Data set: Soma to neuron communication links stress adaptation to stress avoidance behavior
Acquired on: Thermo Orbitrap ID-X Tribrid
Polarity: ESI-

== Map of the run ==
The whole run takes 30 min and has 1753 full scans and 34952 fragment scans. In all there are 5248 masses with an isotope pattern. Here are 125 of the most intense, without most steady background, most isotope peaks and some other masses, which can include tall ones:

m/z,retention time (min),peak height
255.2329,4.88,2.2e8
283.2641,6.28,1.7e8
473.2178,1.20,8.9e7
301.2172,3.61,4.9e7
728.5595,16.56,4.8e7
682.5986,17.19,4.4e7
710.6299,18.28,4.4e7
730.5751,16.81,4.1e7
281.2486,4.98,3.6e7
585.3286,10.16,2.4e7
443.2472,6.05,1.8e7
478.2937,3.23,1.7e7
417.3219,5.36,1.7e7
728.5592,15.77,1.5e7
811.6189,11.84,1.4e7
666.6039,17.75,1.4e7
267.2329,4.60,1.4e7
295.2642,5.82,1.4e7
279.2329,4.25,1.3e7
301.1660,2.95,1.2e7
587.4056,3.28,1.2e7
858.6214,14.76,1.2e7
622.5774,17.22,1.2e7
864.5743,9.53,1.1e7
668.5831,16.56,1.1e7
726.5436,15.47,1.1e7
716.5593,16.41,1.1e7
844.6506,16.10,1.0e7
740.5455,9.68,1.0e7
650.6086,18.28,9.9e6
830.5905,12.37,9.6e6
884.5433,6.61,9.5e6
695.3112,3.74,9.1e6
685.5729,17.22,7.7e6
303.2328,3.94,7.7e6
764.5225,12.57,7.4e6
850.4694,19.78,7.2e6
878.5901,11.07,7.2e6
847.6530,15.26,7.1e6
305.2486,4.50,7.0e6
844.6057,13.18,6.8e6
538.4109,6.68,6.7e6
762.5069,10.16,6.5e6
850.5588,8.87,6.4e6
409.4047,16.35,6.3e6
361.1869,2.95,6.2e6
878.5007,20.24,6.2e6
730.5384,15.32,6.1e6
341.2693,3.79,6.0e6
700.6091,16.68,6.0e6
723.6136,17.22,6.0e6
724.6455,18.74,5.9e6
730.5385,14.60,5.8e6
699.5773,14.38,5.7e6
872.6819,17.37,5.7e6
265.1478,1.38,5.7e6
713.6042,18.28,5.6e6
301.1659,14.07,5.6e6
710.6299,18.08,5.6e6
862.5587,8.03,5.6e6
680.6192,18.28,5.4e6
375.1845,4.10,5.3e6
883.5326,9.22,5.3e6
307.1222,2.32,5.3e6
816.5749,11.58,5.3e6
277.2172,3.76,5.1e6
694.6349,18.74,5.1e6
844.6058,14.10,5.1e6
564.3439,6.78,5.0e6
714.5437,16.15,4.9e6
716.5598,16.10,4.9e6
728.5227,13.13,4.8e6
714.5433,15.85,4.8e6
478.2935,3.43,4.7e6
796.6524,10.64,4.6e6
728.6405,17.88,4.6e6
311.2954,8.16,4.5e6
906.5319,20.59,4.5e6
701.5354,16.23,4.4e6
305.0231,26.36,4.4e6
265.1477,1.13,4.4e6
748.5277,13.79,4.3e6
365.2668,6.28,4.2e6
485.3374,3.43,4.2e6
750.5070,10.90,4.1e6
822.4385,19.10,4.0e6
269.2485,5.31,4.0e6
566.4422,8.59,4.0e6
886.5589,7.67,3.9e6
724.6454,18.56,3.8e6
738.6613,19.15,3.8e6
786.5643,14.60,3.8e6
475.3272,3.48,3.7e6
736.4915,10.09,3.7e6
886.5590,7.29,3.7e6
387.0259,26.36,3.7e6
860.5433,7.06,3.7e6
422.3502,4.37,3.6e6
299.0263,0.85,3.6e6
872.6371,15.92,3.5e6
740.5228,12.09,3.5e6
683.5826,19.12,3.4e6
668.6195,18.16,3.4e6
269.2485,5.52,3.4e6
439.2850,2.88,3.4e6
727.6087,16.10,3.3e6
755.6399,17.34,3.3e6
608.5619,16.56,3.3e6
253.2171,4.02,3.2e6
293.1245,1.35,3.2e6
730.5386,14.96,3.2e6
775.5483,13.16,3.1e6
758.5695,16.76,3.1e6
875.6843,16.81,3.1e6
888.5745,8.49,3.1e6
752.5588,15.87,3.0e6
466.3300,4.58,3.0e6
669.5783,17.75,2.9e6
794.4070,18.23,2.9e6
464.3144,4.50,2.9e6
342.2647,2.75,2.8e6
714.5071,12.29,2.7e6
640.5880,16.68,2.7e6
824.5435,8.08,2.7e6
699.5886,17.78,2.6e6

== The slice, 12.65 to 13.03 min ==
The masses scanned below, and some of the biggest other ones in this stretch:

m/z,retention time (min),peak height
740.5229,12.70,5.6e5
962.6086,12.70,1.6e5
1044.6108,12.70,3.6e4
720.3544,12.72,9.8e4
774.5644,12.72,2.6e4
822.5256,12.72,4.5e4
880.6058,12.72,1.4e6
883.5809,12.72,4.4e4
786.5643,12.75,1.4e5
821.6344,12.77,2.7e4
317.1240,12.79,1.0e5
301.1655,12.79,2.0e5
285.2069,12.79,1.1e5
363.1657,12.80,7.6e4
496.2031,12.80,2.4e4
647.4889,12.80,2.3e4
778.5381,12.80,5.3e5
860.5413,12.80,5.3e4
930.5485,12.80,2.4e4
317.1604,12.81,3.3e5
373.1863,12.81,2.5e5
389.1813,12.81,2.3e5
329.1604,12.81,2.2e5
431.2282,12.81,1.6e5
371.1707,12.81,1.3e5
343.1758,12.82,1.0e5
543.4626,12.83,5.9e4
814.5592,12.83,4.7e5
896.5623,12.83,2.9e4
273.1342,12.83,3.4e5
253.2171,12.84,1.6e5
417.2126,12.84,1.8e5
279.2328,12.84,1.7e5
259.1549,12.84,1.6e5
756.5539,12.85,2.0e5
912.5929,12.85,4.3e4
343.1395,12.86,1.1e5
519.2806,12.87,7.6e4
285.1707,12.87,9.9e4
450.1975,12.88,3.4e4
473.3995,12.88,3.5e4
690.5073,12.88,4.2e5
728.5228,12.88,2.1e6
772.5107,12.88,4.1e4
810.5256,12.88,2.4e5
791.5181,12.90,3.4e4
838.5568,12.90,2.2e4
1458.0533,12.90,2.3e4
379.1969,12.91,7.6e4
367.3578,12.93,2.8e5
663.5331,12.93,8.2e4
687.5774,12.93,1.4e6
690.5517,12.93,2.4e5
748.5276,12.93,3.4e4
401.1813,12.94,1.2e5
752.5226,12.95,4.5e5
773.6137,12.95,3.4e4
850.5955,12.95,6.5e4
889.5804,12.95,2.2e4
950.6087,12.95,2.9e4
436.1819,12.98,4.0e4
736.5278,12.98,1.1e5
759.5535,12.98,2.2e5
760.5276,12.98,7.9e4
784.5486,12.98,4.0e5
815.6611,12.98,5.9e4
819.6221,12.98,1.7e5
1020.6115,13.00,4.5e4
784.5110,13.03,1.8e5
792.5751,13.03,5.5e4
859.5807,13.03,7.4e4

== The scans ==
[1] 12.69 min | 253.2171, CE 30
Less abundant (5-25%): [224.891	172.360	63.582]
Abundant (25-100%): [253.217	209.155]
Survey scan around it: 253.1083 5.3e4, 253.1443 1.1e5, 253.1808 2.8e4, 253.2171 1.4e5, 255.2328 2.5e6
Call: The ion is C16H29O2-. A better scan would help confirm this. The spectrum may be mixed.
Peak assignments: 253.217 C16H29O2- (precursor); 209.155 C13H21O2- (loss of C3H8)

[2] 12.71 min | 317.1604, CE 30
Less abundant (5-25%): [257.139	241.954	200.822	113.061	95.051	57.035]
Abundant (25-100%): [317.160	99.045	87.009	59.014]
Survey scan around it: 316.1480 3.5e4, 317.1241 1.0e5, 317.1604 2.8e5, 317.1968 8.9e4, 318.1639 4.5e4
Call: The ion is C15H25O7-.
Peak assignments: 317.160 C15H25O7- (precursor); 257.139 C13H21O5- (loss of C2H4O2); 113.061 C6H9O2-; 99.045 C5H7O2-; 95.051 C6H7O-; 87.009 C3H3O3-; 59.014 C2H3O2-; 57.035 C3H5O-

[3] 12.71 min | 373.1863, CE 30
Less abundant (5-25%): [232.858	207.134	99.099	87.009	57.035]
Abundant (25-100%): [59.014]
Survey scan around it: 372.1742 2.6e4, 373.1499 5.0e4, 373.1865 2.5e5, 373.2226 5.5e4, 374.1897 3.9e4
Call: The ion is C18H29O8-.
Peak assignments: 87.009 C3H3O3-; 59.014 C2H3O2-; 57.035 C3H5O-

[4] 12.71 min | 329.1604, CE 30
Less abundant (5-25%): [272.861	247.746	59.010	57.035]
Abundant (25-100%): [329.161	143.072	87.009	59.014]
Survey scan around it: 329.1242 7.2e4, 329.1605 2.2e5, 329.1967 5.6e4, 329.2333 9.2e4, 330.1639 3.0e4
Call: The ion is C16H25O7-. A better scan would help confirm this. The spectrum may be mixed.
Peak assignments: 329.161 C16H25O7- (precursor); 143.072 C7H11O3-; 87.009 C3H3O3-; 59.014 C2H3O2-; 57.035 C3H5O-

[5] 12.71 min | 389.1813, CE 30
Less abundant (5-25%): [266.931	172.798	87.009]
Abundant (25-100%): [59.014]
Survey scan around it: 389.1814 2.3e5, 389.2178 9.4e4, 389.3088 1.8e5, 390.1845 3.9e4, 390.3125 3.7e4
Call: The ion is C18H29O9-.
Peak assignments: 87.009 C3H3O3-; 59.014 C2H3O2-

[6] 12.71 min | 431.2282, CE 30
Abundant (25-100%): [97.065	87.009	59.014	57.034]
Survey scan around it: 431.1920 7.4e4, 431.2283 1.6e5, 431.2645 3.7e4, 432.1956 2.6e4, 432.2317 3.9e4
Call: The ion is C21H35O9-.
Peak assignments: 97.065 C6H9O-; 87.009 C3H3O3-; 59.014 C2H3O2-; 57.034 C3H5O-

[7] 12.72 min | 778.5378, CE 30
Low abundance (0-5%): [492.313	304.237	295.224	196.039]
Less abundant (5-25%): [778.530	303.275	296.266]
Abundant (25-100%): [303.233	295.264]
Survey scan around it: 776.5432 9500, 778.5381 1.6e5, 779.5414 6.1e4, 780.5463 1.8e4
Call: The fragments point to phosphatidylethanolamine: PE 19:1_20:4, C44H78NO8P, [M-H]-.
Peak assignments: 778.530 C44H77NO8P- (precursor); 303.233 C20H31O2-; 295.264 C19H35O2-; 196.039 C5H11NO5P-

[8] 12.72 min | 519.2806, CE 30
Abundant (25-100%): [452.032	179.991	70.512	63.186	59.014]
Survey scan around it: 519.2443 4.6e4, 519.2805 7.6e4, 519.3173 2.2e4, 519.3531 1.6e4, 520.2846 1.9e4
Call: Best ion formula, uncertain: C25H43O11-. A better scan would help confirm this. The spectrum may be mixed.
Peak assignments: 59.014 C2H3O2-

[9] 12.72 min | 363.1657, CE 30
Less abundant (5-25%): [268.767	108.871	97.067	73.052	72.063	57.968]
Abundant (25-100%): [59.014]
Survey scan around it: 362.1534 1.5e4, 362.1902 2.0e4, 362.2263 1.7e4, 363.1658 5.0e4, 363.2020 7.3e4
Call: Best ion formula, uncertain: C16H27O9-. The spectrum may be mixed.
Peak assignments: 97.067 C6H9O-; 59.014 C2H3O2-

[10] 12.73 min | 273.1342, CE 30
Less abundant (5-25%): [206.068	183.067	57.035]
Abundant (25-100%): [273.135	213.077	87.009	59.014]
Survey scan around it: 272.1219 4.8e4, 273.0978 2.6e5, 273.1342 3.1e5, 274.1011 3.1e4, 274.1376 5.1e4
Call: The ion is C13H21O6-.
Peak assignments: 273.135 C13H21O6- (precursor); 213.077 C10H13O5- (loss of C3H8O); 183.067 C9H11O4- (loss of C4H10O2); 87.009 C3H3O3-; 59.014 C2H3O2-; 57.035 C3H5O-

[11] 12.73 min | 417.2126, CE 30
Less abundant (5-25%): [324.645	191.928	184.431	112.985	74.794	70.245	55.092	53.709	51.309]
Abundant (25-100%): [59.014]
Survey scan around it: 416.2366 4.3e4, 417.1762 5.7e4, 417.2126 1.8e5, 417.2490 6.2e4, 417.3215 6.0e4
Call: Best ion formula, uncertain: C20H33O9-. The spectrum may be mixed.
Peak assignments: 59.014 C2H3O2-

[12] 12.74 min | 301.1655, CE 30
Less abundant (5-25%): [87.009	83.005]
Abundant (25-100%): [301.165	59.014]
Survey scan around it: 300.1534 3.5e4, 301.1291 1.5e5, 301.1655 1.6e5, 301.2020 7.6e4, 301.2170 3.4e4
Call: The ion is C15H25O6-.
Peak assignments: 301.165 C15H25O6- (precursor); 87.009 C3H3O3-; 59.014 C2H3O2-

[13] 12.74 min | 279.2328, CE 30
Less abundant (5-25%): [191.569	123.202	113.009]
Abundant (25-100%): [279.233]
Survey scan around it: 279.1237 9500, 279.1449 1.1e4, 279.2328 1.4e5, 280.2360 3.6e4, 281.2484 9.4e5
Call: Best ion formula, uncertain: C18H31O2-. A better scan would help confirm this.

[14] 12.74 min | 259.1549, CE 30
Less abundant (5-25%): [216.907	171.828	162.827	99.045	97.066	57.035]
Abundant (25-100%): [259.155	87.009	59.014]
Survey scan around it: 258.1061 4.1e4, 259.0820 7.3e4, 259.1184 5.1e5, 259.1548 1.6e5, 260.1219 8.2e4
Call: The ion is C13H23O5-.
Peak assignments: 259.155 C13H23O5- (precursor); 99.045 C5H7O2-; 97.066 C6H9O-; 87.009 C3H3O3-; 59.014 C2H3O2-; 57.035 C3H5O-

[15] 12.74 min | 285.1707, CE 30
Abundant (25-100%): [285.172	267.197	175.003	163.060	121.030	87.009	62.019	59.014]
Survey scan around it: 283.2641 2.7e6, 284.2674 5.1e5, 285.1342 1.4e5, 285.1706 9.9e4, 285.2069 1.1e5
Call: Best ion formula, uncertain: C15H25O5-. The spectrum may be mixed.
Peak assignments: 285.172 C15H25O5- (precursor); 121.030 C7H5O2-; 87.009 C3H3O3-; 59.014 C2H3O2-

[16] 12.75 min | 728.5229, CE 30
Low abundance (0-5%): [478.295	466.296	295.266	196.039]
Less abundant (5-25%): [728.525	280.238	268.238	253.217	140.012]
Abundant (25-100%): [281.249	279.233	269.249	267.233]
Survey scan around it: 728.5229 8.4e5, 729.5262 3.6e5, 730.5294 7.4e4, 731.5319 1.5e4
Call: Fragments are those of a phosphatidylethanolamine. Mass fits PE 35:2, C40H76NO8P, as [M-H]-. Only the total of carbons and double bonds is known.
Peak assignments: 728.525 C40H75NO8P- (precursor); 478.295 C23H45NO7P-; 281.249 C18H33O2-; 279.233 C18H31O2-; 269.249 C17H33O2-; 267.233 C17H31O2-; 253.217 C16H29O2-; 196.039 C5H11NO5P-; 140.012 C2H7NO4P-

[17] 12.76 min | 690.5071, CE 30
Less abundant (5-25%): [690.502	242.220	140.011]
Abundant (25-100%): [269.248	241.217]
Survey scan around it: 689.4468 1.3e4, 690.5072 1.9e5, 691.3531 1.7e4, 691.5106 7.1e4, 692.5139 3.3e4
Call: [M-H]- of PE 15:0_17:0, C37H74NO8P (rule-based lipid annotation).
Peak assignments: 690.502 C37H73NO8P- (precursor); 269.248 C17H33O2-; 241.217 C15H29O2-; 140.011 C2H7NO4P-

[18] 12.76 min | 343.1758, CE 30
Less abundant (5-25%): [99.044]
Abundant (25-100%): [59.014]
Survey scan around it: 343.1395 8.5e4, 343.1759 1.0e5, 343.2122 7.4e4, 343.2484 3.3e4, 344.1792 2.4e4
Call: The ion is C17H27O7-.
Peak assignments: 99.044 C5H7O2-; 59.014 C2H3O2-

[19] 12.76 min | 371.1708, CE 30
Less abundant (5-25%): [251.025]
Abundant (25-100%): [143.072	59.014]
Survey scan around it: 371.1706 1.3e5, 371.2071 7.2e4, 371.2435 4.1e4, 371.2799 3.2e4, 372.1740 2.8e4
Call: The ion is C18H27O8-.
Peak assignments: 143.072 C7H11O3-; 59.014 C2H3O2-

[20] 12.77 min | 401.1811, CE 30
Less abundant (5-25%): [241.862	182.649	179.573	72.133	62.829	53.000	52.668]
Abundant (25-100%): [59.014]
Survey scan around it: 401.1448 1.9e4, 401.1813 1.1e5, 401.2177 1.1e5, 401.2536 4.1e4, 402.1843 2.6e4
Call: Best ion formula, uncertain: C19H29O9-. Some main peaks are unassigned, so the spectrum may be mixed. The spectrum may be mixed.

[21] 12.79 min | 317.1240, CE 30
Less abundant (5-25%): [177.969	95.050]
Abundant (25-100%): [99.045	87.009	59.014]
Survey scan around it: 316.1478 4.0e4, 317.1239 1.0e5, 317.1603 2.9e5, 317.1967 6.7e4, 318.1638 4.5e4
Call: The ion is C14H21O8-.
Peak assignments: 99.045 C5H7O2-; 95.050 C6H7O-; 87.009 C3H3O3-; 59.014 C2H3O2-

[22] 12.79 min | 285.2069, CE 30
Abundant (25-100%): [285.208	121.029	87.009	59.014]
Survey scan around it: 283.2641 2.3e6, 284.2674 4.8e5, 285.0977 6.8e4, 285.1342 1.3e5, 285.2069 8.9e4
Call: The ion is C16H29O4-.
Peak assignments: 285.208 C16H29O4- (precursor); 121.029 C7H5O2-; 87.009 C3H3O3-; 59.014 C2H3O2-

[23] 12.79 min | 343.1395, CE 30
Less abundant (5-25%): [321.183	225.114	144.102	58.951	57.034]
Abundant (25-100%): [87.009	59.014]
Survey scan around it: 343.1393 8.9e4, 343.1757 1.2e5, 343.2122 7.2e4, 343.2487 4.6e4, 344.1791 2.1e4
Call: The ion is C16H23O8-.
Peak assignments: 225.114 C12H17O4-; 87.009 C3H3O3-; 59.014 C2H3O2-; 57.034 C3H5O-

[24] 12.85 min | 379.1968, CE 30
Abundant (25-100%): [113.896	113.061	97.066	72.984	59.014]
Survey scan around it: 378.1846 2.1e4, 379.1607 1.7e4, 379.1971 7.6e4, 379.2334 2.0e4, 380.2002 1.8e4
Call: The ion is C17H31O9-.
Peak assignments: 113.061 C6H9O2-; 97.066 C6H9O-; 59.014 C2H3O2-

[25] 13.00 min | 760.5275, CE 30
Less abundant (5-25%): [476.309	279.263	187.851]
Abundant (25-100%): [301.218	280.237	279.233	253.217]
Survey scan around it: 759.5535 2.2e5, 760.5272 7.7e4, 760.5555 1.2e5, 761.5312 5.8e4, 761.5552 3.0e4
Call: Ion C44H75NO7P-, likely [M-H]- of C44H76NO7P; structure open. The spectrum may be mixed.
Peak assignments: 301.218 C20H29O2-; 279.233 C18H31O2-; 253.217 C16H29O2-

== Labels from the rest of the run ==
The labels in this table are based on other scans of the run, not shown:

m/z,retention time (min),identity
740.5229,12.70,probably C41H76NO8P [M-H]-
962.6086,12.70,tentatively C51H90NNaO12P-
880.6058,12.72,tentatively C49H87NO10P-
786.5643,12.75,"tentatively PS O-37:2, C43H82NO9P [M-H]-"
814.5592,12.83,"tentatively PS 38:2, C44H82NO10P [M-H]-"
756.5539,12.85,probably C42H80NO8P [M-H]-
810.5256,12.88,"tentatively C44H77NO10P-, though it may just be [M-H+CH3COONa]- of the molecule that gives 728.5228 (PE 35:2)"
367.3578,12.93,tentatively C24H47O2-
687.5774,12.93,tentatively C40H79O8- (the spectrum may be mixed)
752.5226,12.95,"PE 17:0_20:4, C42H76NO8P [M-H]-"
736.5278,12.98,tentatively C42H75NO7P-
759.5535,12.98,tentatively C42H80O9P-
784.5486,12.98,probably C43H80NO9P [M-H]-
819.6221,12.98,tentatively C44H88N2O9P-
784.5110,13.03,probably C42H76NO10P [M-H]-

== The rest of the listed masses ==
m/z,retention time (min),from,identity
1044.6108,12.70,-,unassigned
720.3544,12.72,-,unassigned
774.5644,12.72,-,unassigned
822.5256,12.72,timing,probably [M-H+CH3COONa]- of the molecule that gives 740.5229 (C41H76NO8P)
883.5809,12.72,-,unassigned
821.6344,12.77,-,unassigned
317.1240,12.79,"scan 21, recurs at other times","C14H21O8- (perhaps background, or a peak's tail)"
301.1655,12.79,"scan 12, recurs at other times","C15H25O6- (perhaps background, or a peak's tail)"
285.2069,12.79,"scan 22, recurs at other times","C16H29O4- (perhaps background, or a peak's tail)"
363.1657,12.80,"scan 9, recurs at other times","tentatively C16H27O9- (the spectrum may be mixed) (perhaps background, or a peak's tail)"
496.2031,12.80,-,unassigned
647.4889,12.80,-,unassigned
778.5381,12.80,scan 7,"PE 19:1_20:4, C44H78NO8P [M-H]-"
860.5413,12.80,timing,probably [M-H+CH3COONa]- of the molecule that gives 778.5381 (PE 19:1_20:4)
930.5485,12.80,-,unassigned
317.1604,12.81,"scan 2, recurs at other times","C15H25O7- (perhaps background, or a peak's tail)"
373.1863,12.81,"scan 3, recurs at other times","C18H29O8- (perhaps background, or a peak's tail)"
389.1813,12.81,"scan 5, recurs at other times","C18H29O9- (perhaps background, or a peak's tail)"
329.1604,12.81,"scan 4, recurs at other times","probably C16H25O7- (the spectrum may be mixed) (perhaps background, or a peak's tail)"
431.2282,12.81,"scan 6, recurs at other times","C21H35O9- (perhaps background, or a peak's tail)"
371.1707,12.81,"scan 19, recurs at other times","C18H27O8- (perhaps background, or a peak's tail)"
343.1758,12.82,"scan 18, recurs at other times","C17H27O7- (perhaps background, or a peak's tail)"
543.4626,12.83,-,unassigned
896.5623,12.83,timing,probably [M-H+CH3COONa]- of the molecule that gives 814.5592 (tentatively PS 38:2)
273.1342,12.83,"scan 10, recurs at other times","C13H21O6- (perhaps background, or a peak's tail)"
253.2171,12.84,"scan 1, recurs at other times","probably C16H29O2- (the spectrum may be mixed) (perhaps background, or a peak's tail)"
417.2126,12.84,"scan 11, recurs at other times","tentatively C20H33O9- (the spectrum may be mixed) (perhaps background, or a peak's tail)"
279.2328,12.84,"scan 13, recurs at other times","tentatively C18H31O2- (perhaps background, or a peak's tail)"
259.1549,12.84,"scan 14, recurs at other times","C13H23O5- (perhaps background, or a peak's tail)"
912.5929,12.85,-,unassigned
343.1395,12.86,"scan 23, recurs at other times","C16H23O8- (perhaps background, or a peak's tail)"
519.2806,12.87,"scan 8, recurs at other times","tentatively C25H43O11- (the spectrum may be mixed) (perhaps background, or a peak's tail)"
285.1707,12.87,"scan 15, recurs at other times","tentatively C15H25O5- (the spectrum may be mixed) (perhaps background, or a peak's tail)"
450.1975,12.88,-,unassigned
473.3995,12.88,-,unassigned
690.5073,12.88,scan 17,"PE 15:0_17:0, C37H74NO8P [M-H]-"
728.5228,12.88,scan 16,"PE 35:2, C40H76NO8P [M-H]-"
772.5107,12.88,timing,probably [M-H+CH3COONa]- of the molecule that gives 690.5073 (PE 15:0_17:0)
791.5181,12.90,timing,probably [M+NO3]- of the molecule that gives 728.5228 (PE 35:2)
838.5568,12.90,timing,probably [M-H+CH3COONa]- of the molecule that gives 756.5539 (C42H80NO8P)
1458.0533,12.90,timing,probably [2M-H]- of the molecule that gives 728.5228 (PE 35:2)
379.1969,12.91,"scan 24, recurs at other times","C17H31O9- (perhaps background, or a peak's tail)"
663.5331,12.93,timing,probably [M+Cl]- of the molecule that gives 687.5774 (tentatively C38H76O6)
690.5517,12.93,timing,probably [M+NO3]- of the molecule that gives 687.5774 (tentatively C38H76O6)
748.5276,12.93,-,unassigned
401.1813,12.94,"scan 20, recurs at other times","tentatively C19H29O9- (the spectrum may be mixed) (perhaps background, or a peak's tail)"
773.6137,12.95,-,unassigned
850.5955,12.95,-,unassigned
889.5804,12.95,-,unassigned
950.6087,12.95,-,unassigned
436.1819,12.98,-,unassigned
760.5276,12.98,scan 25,probably C44H76NO7P [M-H]- (the spectrum may be mixed)
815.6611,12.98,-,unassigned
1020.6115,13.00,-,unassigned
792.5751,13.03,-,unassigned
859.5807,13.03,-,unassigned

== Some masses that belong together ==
- At 12.70 min, 2 masses probably come from one molecule, C41H76NO8P: 740.5229 [M-H]- and 822.5256 [M-H+CH3COONa]-.
- At 12.80 min, 2 masses probably come from one molecule, PE 19:1_20:4 (C44H78NO8P): 778.5381 [M-H]- and 860.5413 [M-H+CH3COONa]-.
- At 12.83 min, 2 masses probably come from one molecule, tentatively PS 38:2 (C44H82NO10P): 814.5592 [M-H]- and 896.5623 [M-H+CH3COONa]-.
- At 12.85 min, 2 masses probably come from one molecule, C42H80NO8P: 756.5539 [M-H]- and 838.5568 [M-H+CH3COONa]-.
- At 12.88 min, 3 masses probably come from one molecule, PE 35:2 (C40H76NO8P): 728.5228 [M-H]-, 791.5181 [M+NO3]- and 1458.0533 [2M-H]-.
- At 12.88 min, 2 masses probably come from one molecule, PE 15:0_17:0 (C37H74NO8P): 690.5073 [M-H]- and 772.5107 [M-H+CH3COONa]-.
- At 12.93 min, 3 masses probably come from one molecule, C38H76O6: 687.5774 [M+CH3COO]-, 663.5331 [M+Cl]- and 690.5517 [M+NO3]-.